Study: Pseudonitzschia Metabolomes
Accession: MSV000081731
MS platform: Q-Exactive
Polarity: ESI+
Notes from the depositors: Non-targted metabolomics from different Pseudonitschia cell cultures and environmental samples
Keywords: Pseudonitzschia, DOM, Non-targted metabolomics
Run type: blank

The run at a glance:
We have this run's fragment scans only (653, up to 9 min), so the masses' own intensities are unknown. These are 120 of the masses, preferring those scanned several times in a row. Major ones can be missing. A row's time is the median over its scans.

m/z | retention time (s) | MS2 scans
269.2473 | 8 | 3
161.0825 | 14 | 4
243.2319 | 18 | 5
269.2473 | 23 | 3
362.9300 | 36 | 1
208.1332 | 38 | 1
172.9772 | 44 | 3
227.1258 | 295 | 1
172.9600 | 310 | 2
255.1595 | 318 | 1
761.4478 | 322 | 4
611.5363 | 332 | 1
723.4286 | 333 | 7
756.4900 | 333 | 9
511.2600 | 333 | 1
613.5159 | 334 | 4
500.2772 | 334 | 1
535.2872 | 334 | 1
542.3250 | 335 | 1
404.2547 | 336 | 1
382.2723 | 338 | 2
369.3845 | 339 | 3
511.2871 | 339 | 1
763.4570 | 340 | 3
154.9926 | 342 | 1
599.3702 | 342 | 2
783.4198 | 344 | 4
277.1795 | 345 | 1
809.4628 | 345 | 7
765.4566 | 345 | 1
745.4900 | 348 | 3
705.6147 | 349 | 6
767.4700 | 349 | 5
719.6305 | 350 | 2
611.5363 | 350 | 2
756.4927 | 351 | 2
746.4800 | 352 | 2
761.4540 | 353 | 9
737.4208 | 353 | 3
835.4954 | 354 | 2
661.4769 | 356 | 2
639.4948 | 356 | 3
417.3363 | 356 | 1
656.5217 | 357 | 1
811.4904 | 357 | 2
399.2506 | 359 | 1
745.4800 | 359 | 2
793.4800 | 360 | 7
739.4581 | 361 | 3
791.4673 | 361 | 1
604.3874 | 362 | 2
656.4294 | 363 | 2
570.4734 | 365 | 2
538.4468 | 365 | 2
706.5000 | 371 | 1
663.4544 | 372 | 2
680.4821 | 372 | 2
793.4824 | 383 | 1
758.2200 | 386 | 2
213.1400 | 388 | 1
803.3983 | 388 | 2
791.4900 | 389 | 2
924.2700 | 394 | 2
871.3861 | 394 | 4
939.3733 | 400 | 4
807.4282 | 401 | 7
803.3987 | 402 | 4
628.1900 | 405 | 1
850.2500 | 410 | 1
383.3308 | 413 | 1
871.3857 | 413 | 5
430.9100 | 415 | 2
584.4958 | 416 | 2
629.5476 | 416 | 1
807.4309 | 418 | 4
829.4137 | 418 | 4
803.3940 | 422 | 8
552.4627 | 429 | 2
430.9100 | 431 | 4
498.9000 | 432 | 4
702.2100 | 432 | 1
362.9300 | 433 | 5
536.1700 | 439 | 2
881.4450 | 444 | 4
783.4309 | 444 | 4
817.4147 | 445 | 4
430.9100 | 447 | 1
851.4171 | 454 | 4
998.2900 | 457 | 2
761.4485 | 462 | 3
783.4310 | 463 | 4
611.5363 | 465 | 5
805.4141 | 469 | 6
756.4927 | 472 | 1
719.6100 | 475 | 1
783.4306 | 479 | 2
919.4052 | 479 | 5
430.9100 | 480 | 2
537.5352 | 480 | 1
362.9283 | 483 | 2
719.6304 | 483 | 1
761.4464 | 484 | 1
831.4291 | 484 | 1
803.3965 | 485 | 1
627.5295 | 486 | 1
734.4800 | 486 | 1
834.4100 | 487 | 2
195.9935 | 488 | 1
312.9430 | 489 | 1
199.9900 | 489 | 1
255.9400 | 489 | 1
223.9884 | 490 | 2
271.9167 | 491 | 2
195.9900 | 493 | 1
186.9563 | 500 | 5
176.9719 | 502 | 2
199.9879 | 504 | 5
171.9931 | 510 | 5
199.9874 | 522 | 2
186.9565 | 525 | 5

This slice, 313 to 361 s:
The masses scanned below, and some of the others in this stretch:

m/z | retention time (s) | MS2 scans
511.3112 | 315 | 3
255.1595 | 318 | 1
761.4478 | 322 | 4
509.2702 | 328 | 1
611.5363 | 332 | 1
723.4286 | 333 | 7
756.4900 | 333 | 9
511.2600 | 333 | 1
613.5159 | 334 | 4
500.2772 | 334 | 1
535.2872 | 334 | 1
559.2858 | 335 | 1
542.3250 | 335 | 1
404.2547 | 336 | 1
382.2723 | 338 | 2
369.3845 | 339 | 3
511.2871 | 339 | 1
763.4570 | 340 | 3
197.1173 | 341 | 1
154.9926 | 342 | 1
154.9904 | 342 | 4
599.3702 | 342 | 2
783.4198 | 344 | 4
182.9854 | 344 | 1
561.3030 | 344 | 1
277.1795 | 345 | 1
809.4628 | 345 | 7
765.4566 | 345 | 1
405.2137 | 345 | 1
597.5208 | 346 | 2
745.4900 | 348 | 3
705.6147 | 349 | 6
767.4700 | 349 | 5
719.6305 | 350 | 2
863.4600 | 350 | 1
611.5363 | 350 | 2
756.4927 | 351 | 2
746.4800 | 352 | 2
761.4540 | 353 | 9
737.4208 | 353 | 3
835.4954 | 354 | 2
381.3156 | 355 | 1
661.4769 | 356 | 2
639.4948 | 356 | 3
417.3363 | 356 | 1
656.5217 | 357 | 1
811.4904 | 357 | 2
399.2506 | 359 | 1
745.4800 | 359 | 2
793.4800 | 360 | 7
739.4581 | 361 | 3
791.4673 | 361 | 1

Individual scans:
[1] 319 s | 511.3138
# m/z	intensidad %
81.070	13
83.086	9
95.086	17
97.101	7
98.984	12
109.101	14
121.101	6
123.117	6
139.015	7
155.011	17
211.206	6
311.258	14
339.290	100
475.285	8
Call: By mass alone: 123.117 C9H15+, 121.101 C9H13+, 109.101 C8H13+, 97.101 C7H13+, 95.086 C7H11+, 83.086 C6H11+, 81.070 C6H9+.

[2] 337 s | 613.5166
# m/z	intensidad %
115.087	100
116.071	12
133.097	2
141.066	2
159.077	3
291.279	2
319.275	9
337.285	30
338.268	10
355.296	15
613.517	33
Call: Ion C35H69N2O6+, likely [M+H]+ of C35H68N2O6; structure open. Class: Carboxylic acids and derivatives.
Structure candidates for C35H68N2O6 [M+H]+, most likely first: CC(C)CCCCCCCCCC(O)CC(=O)OC(CCCCCCCCCC(C)C)CC(=O)NC(CCCN)C(=O)O (in silico), p=13% | something else, p=87%
Fragment ions: 613.517 C35H69N2O6+ precursor | 355.296 C20H39N2O3+ | 338.268 C20H36NO3+ | 337.285 C20H37N2O2+ | 319.275 C20H35N2O+ | 116.071 C5H10NO2+ | 115.087 C5H11N2O+

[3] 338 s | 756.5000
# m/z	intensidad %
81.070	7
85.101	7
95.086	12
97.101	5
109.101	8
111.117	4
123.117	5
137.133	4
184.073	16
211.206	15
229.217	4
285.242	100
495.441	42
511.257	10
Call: Formula candidates: C51H66NO4+ 0.39; C39H70N3O11+ 0.13. By mass alone: 109.101 C8H13+, 95.086 C7H11+, 85.101 C6H13+, 81.070 C6H9+.

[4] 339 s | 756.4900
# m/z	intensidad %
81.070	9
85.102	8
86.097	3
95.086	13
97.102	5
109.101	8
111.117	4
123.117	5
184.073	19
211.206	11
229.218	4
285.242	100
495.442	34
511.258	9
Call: SQDG 14:0_14:0, C37H70O12S, [M+NH4]+; sulfoquinovosyldiacylglycerol by its class-specific fragments.
Fragment ions: 511.258 C23H43O10S+ | 495.442 C31H59O4+ | 285.242 C17H33O3+ | 211.206 C14H27O+ | 123.117 C9H15+ | 111.117 C8H15+ | 109.101 C8H13+ | 97.102 C7H13+ | 95.086 C7H11+ | 85.102 C6H13+ | 81.070 C6H9+

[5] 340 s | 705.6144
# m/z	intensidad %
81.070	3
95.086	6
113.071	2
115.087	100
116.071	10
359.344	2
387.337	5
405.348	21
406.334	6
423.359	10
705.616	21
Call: Ion C43H81N2O5+, likely [M+H]+ of C43H80N2O5; structure open. Class: Carboxylic acids and derivatives.
Structure candidates for C43H80N2O5 [M+H]+, most likely first: CCCCCCCCC=CCCCCCCCC(=O)OC(CCCCCCCC=CCCCCCCCC)CC(=O)NC(CCCN)C(=O)O (in silico), p=19% | CCCCCCCCC=CCCCCCCCC(=O)OC(C=CCCCCCCCC)CCCCCCCCC(=O)NC(CCCN)C(=O)O, p=6% | something else, p=75%
Fragment ions: 705.616 C43H81N2O5+ precursor | 423.359 C25H47N2O3+ | 405.348 C25H45N2O2+ | 387.337 C25H43N2O+ | 116.071 C5H10NO2+ | 115.087 C5H11N2O+ | 95.086 C7H11+

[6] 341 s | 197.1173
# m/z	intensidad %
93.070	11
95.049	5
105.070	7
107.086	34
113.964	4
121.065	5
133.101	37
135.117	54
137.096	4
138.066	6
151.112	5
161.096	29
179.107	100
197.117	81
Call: C11H16O3, seen as [M+H]+. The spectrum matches Loliolide, CC1(C)CC(O)CC2(C)OC(=O)C=C12 (MSI level 2). Stereochemistry is not determined. (Organoheterocyclic compounds / Benzofurans).
Fragment ions: 197.117 C11H17O3+ precursor | 179.107 C11H15O2+ | 161.096 C11H13O+ | 151.112 C10H15O+ | 137.096 C9H13O+ | 135.117 C10H15+ | 133.101 C10H13+ | 121.065 C8H9O+ | 107.086 C8H11+ | 105.070 C8H9+ | 95.049 C6H7O+ | 93.070 C7H9+

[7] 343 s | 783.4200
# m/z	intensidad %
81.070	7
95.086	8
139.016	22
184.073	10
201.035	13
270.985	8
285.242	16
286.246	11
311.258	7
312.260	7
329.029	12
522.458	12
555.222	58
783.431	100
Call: By mass alone: 95.086 C7H11+, 81.070 C6H9+.

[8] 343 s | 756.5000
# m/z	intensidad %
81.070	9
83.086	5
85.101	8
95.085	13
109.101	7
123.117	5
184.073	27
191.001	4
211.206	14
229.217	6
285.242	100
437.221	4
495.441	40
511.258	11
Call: By mass alone: 109.101 C8H13+, 95.085 C7H11+, 85.101 C6H13+, 81.070 C6H9+.

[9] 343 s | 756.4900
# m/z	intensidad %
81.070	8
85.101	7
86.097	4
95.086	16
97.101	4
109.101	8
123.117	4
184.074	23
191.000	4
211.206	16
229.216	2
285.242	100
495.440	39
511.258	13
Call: sulfoquinovosyldiacylglycerol; SQDG 14:0_14:0; C37H70O12S; [M+NH4]+.
Fragment ions: 511.258 C23H43O10S+ | 495.440 C31H59O4+ | 285.242 C17H33O3+ | 211.206 C14H27O+ | 191.000 C6H7O5S+ | 123.117 C9H15+ | 109.101 C8H13+ | 97.101 C7H13+ | 95.086 C7H11+ | 85.101 C6H13+ | 81.070 C6H9+

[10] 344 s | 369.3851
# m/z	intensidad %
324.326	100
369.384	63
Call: Likely Stearamidopropyl dimethylamine, CCCCCCCCCCCCCCCCCC(=O)NCCCN(C)C or a close isomer (C23H48N2O, [M+H]+). Class: Fatty Acyls.
Fragment ions: 369.384 C23H49N2O+ precursor | 324.326 C21H42NO+

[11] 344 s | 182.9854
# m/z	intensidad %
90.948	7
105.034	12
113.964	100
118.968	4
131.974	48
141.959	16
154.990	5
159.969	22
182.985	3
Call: Reads as inorganic or metal-containing ion.

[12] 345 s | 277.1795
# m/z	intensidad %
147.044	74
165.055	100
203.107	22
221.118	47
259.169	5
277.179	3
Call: Composition C17H25O3+; not identified further. Class: Cinnamic acids and derivatives.
Fragment ions: 277.179 C17H25O3+ precursor | 259.169 C17H23O2+ | 221.118 C13H17O3+ | 203.107 C13H15O2+ | 165.055 C9H9O3+ | 147.044 C9H7O2+

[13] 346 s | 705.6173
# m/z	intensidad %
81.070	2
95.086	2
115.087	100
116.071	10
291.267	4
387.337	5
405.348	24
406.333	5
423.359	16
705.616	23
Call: Ion C43H81N2O5+, likely [M+H]+ of C43H80N2O5; structure open. Class: Carboxylic acids and derivatives.
Structure candidates for C43H80N2O5 [M+H]+, most likely first: CCCCCCCCC=CCCCCCCCC(=O)OC(CCCCCCCC=CCCCCCCCC)CC(=O)NC(CCCN)C(=O)O (in silico), p=19% | CCCCCCCCC=CCCCCCCCC(=O)OC(C=CCCCCCCCC)CCCCCCCCC(=O)NC(CCCN)C(=O)O, p=6% | something else, p=75%
Fragment ions: 705.616 C43H81N2O5+ precursor | 423.359 C25H47N2O3+ | 406.333 C25H44NO3+ | 405.348 C25H45N2O2+ | 387.337 C25H43N2O+ | 116.071 C5H10NO2+ | 115.087 C5H11N2O+

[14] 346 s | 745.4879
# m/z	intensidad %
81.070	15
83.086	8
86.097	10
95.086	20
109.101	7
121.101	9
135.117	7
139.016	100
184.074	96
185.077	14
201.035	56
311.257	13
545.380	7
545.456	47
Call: By mass alone: 135.117 C10H15+, 121.101 C9H13+, 109.101 C8H13+, 95.086 C7H11+, 86.097 C5H12N+, 83.086 C6H11+, 81.070 C6H9+.

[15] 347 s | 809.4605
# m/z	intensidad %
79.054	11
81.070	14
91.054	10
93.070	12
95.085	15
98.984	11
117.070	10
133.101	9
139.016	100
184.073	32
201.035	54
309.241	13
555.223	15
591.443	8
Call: By mass alone: 133.101 C10H13+, 117.070 C9H9+, 95.085 C7H11+, 93.070 C7H9+, 91.054 C7H7+, 81.070 C6H9+, 79.054 C6H7+.

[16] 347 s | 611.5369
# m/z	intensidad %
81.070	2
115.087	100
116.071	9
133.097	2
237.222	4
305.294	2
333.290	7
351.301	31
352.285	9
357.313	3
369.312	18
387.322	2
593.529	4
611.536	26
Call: Ion C36H71N2O5+, likely [M+H]+ of C36H70N2O5; structure open. Class: Carboxylic acids and derivatives.
Structure candidates for C36H70N2O5 [M+H]+, most likely first: CCCCCCCCCCCCCC(CC(=O)NC(CCCN)C(=O)O)OC(=O)CCCCCCCCCCCC(C)C (in silico), p=8% | CCCCCCCCCCCCCCC(=O)OC(CCCCCCCCCCCCC)CC(=O)NC(CCCN)C(=O)O (in silico), p=3% | CC(C)CCCCCCCCCCCC(=O)OC(CCCCCCCCCCC(C)C)CC(=O)NC(CCCN)C(=O)O (in silico), p=3% | something else, p=86%
Fragment ions: 611.536 C36H71N2O5+ precursor | 369.312 C21H41N2O3+ | 352.285 C21H38NO3+ | 351.301 C21H39N2O2+ | 333.290 C21H37N2O+ | 116.071 C5H10NO2+ | 115.087 C5H11N2O+

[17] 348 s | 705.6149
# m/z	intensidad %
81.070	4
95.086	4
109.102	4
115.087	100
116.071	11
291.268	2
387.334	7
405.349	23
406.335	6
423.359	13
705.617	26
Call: Ion C43H81N2O5+, likely [M+H]+ of C43H80N2O5; structure open. Class: Carboxylic acids and derivatives.
Structure candidates for C43H80N2O5 [M+H]+, most likely first: CCCCCCCCC=CCCCCCCCC(=O)OC(CCCCCCCC=CCCCCCCCC)CC(=O)NC(CCCN)C(=O)O (in silico), p=19% | CCCCCCCCC=CCCCCCCCC(=O)OC(C=CCCCCCCCC)CCCCCCCCC(=O)NC(CCCN)C(=O)O, p=6% | something else, p=75%
Fragment ions: 705.617 C43H81N2O5+ precursor | 423.359 C25H47N2O3+ | 405.349 C25H45N2O2+ | 116.071 C5H10NO2+ | 115.087 C5H11N2O+ | 95.086 C7H11+

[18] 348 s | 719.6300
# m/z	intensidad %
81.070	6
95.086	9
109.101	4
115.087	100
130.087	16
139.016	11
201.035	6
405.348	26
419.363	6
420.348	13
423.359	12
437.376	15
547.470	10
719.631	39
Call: Tentatively CCCCCCCC=CCC=CCCCCCCCCCCCCCC(=O)OC(CCCCCC)CCCCCC(=O)NC(CCCN)C(=O)O or a related isomer (C44H82N2O5, [M+H]+). Class: Carboxylic acids and derivatives.
Fragment ions: 719.631 C44H83N2O5+ precursor | 423.359 C25H47N2O3+ | 420.348 C26H46NO3+ | 419.363 C26H47N2O2+ | 405.348 C25H45N2O2+ | 130.087 C6H12NO2+ | 115.087 C5H11N2O+ | 95.086 C7H11+ | 81.070 C6H9+

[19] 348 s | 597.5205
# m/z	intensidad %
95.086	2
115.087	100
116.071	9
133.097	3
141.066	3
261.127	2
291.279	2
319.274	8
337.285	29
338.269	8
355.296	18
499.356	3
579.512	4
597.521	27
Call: Ion C35H69N2O5+, likely [M+H]+ of C35H68N2O5; structure open. Class: Carboxylic acids and derivatives.
Structure candidates for C35H68N2O5 [M+H]+, most likely first: CCCCCCCCCCCCC(CC(=O)NC(CCCN)C(=O)O)OC(=O)CCCCCCCCCCCC(C)C (in silico), p=7% | CC(C)CCCCCCCCCCCC(=O)OC(CCCCCCCCCC(C)C)CC(=O)NC(CCCN)C(=O)O (in silico), p=5% | something else, p=88%
Fragment ions: 597.521 C35H69N2O5+ precursor | 579.512 C35H67N2O4+ | 355.296 C20H39N2O3+ | 338.269 C20H36NO3+ | 337.285 C20H37N2O2+ | 319.274 C20H35N2O+ | 116.071 C5H10NO2+ | 115.087 C5H11N2O+

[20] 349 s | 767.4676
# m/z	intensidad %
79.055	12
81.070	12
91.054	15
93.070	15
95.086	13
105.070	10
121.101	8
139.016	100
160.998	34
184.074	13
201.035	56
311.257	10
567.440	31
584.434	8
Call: By mass alone: 121.101 C9H13+, 105.070 C8H9+, 95.086 C7H11+, 93.070 C7H9+, 91.054 C7H7+, 81.070 C6H9+, 79.055 C6H7+.

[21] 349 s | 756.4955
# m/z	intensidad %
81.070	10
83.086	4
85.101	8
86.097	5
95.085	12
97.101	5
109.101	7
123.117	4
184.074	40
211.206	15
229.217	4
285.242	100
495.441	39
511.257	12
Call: Level 3: SQDG 14:0_14:0 | C37H70O12S | [M+NH4]+.
Fragment ions: 511.257 C23H43O10S+ | 495.441 C31H59O4+ | 285.242 C17H33O3+ | 229.217 C14H29O2+ | 211.206 C14H27O+ | 123.117 C9H15+ | 109.101 C8H13+ | 97.101 C7H13+ | 95.085 C7H11+ | 85.101 C6H13+ | 81.070 C6H9+

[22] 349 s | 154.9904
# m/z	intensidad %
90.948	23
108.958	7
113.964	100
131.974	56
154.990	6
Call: Reads as inorganic or metal-containing ion.

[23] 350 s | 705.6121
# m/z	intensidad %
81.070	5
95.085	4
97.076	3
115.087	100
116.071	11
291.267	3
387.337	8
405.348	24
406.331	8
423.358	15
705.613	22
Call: Ion C43H81N2O5+, likely [M+H]+ of C43H80N2O5; structure open. Class: Carboxylic acids and derivatives.
Structure candidates for C43H80N2O5 [M+H]+, most likely first: CCCCCCCCC=CCCCCCCCC(=O)OC(CCCCCCCC=CCCCCCCCC)CC(=O)NC(CCCN)C(=O)O (in silico), p=19% | CCCCCCCCC=CCCCCCCCC(=O)OC(C=CCCCCCCCC)CCCCCCCCC(=O)NC(CCCN)C(=O)O, p=6% | something else, p=75%
Fragment ions: 705.613 C43H81N2O5+ precursor | 423.358 C25H47N2O3+ | 406.331 C25H44NO3+ | 405.348 C25H45N2O2+ | 387.337 C25H43N2O+ | 116.071 C5H10NO2+ | 115.087 C5H11N2O+ | 95.085 C7H11+ | 81.070 C6H9+

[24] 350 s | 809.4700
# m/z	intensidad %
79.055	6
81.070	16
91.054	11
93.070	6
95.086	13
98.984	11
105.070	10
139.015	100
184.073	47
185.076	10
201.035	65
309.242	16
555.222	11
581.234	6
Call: By mass alone: 105.070 C8H9+, 95.086 C7H11+, 93.070 C7H9+, 91.054 C7H7+, 81.070 C6H9+, 79.055 C6H7+.

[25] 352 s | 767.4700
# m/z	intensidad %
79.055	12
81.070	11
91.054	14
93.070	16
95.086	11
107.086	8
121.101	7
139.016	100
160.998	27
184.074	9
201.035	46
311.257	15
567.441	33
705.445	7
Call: By mass alone: 121.101 C9H13+, 107.086 C8H11+, 95.086 C7H11+, 93.070 C7H9+, 91.054 C7H7+, 81.070 C6H9+, 79.055 C6H7+.

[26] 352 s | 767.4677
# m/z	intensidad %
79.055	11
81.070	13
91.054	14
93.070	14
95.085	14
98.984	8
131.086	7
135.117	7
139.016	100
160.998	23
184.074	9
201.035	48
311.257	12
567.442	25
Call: By mass alone: 135.117 C10H15+, 131.086 C10H11+, 95.085 C7H11+, 93.070 C7H9+, 91.054 C7H7+, 81.070 C6H9+, 79.055 C6H7+.

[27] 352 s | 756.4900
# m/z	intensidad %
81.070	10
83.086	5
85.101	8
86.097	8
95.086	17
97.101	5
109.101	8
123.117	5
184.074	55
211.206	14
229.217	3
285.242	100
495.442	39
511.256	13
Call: The fragments point to sulfoquinovosyldiacylglycerol: SQDG 14:0_14:0, C37H70O12S, [M+NH4]+.
Fragment ions: 495.442 C31H59O4+ | 285.242 C17H33O3+ | 211.206 C14H27O+ | 123.117 C9H15+ | 109.101 C8H13+ | 97.101 C7H13+ | 95.086 C7H11+ | 85.101 C6H13+ | 83.086 C6H11+ | 81.070 C6H9+

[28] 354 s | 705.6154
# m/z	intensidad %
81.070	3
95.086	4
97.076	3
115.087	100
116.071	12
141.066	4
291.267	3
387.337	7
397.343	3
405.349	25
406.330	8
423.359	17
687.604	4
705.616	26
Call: Ion C43H81N2O5+, likely [M+H]+ of C43H80N2O5; structure open. Class: Carboxylic acids and derivatives.
Structure candidates for C43H80N2O5 [M+H]+, most likely first: CCCCCCCCC=CCCCCCCCC(=O)OC(CCCCCCCC=CCCCCCCCC)CC(=O)NC(CCCN)C(=O)O (in silico), p=19% | CCCCCCCCC=CCCCCCCCC(=O)OC(C=CCCCCCCCC)CCCCCCCCC(=O)NC(CCCN)C(=O)O, p=6% | something else, p=75%
Fragment ions: 705.616 C43H81N2O5+ precursor | 423.359 C25H47N2O3+ | 405.349 C25H45N2O2+ | 387.337 C25H43N2O+ | 116.071 C5H10NO2+ | 115.087 C5H11N2O+ | 95.086 C7H11+

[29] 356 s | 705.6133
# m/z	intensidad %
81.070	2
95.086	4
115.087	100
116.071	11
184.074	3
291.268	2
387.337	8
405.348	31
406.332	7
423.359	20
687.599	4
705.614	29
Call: Ion C43H81N2O5+, likely [M+H]+ of C43H80N2O5; structure open. Class: Carboxylic acids and derivatives.
Structure candidates for C43H80N2O5 [M+H]+, most likely first: CCCCCCCCC=CCCCCCCCC(=O)OC(CCCCCCCC=CCCCCCCCC)CC(=O)NC(CCCN)C(=O)O (in silico), p=19% | CCCCCCCCC=CCCCCCCCC(=O)OC(C=CCCCCCCCC)CCCCCCCCC(=O)NC(CCCN)C(=O)O, p=6% | something else, p=75%
Fragment ions: 705.614 C43H81N2O5+ precursor | 423.359 C25H47N2O3+ | 406.332 C25H44NO3+ | 405.348 C25H45N2O2+ | 387.337 C25H43N2O+ | 116.071 C5H10NO2+ | 115.087 C5H11N2O+ | 95.086 C7H11+

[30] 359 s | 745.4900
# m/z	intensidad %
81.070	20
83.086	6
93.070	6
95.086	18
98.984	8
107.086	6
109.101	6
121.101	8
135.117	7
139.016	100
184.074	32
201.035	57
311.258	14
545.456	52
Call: Formula candidates: C35H75N2O10P2+ 0.42. By mass alone: 135.117 C10H15+, 121.101 C9H13+, 109.101 C8H13+, 107.086 C8H11+, 95.086 C7H11+, 93.070 C7H9+, 83.086 C6H11+, 81.070 C6H9+.

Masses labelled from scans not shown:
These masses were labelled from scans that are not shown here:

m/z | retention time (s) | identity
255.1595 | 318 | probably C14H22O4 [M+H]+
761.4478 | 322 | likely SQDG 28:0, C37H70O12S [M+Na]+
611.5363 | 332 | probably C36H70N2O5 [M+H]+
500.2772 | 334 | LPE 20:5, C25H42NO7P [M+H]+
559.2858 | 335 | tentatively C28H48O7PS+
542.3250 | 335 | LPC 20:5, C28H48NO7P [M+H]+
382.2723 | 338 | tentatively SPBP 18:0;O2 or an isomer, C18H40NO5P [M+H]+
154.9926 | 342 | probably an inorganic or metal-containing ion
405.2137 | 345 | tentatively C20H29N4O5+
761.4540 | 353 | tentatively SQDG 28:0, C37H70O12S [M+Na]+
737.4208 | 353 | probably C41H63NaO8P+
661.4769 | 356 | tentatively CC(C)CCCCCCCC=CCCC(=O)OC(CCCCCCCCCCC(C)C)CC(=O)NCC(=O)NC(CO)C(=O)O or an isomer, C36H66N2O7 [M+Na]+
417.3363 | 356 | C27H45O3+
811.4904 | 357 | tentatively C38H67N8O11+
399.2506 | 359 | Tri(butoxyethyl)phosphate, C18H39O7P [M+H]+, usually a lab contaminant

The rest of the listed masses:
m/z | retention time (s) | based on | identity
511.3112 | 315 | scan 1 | not assigned
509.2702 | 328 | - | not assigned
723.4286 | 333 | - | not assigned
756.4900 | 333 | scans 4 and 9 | SQDG 14:0_14:0, C37H70O12S [M+NH4]+
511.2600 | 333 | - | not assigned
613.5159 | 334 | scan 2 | probably C35H68N2O6 [M+H]+
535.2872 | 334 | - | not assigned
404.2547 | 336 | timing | probably [M+Na]+ of the molecule that gives 382.2723 (tentatively SPBP 18:0;O2 or an isomer)
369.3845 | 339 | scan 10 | likely Stearamidopropyl dimethylamine or an isomer, C23H48N2O [M+H]+, usually a lab contaminant
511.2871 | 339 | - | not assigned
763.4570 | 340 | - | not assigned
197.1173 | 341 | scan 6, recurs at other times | putatively Loliolide, C11H16O3 [M+H]+ (perhaps background, or a peak's tail)
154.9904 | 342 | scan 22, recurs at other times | probably an inorganic or metal-containing ion (perhaps background, or a peak's tail)
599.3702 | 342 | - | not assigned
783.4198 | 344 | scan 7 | not assigned
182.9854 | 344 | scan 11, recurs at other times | probably an inorganic or metal-containing ion (perhaps background, or a peak's tail)
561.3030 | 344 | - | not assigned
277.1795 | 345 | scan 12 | C17H25O3+
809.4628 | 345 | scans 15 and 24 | not assigned
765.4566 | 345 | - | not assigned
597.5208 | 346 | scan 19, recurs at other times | probably C35H68N2O5 [M+H]+ (perhaps background, or a peak's tail)
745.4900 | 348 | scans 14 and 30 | not assigned
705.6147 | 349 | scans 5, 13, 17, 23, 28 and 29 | probably C43H80N2O5 [M+H]+
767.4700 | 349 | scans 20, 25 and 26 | not assigned
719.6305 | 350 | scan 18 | tentatively CCCCCCCC=CCC=CCCCCCCCCCCCCCC(=O)OC(CCCCCC)CCCCCC(=O)NC(CCCN)C(=O)O or an isomer, C44H82N2O5 [M+H]+
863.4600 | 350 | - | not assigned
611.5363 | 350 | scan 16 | probably C36H70N2O5 [M+H]+
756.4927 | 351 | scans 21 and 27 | SQDG 14:0_14:0, C37H70O12S [M+NH4]+
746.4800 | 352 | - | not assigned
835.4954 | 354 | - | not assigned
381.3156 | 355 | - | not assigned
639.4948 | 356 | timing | probably [M+H]+ of the molecule that gives 661.4769 (C36H66N2O7)
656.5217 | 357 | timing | probably [M+NH4]+ of the molecule that gives 661.4769 (C36H66N2O7)
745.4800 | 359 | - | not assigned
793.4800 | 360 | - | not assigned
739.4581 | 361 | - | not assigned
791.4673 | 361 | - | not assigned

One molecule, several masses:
- At 338 s, 2 masses probably come from one molecule, tentatively SPBP 18:0;O2 or an isomer (C18H40NO5P): 382.2723 [M+H]+ and 404.2547 [M+Na]+.
- At 356 s, 3 masses probably come from one molecule, tentatively CC(C)CCCCCCCC=CCCC(=O)OC(CCCCCCCCCCC(C)C)CC(=O)NCC(=O)NC(CO)C(=O)O or an isomer (C36H66N2O7): 661.4769 [M+Na]+, 639.4948 [M+H]+ and 656.5217 [M+NH4]+.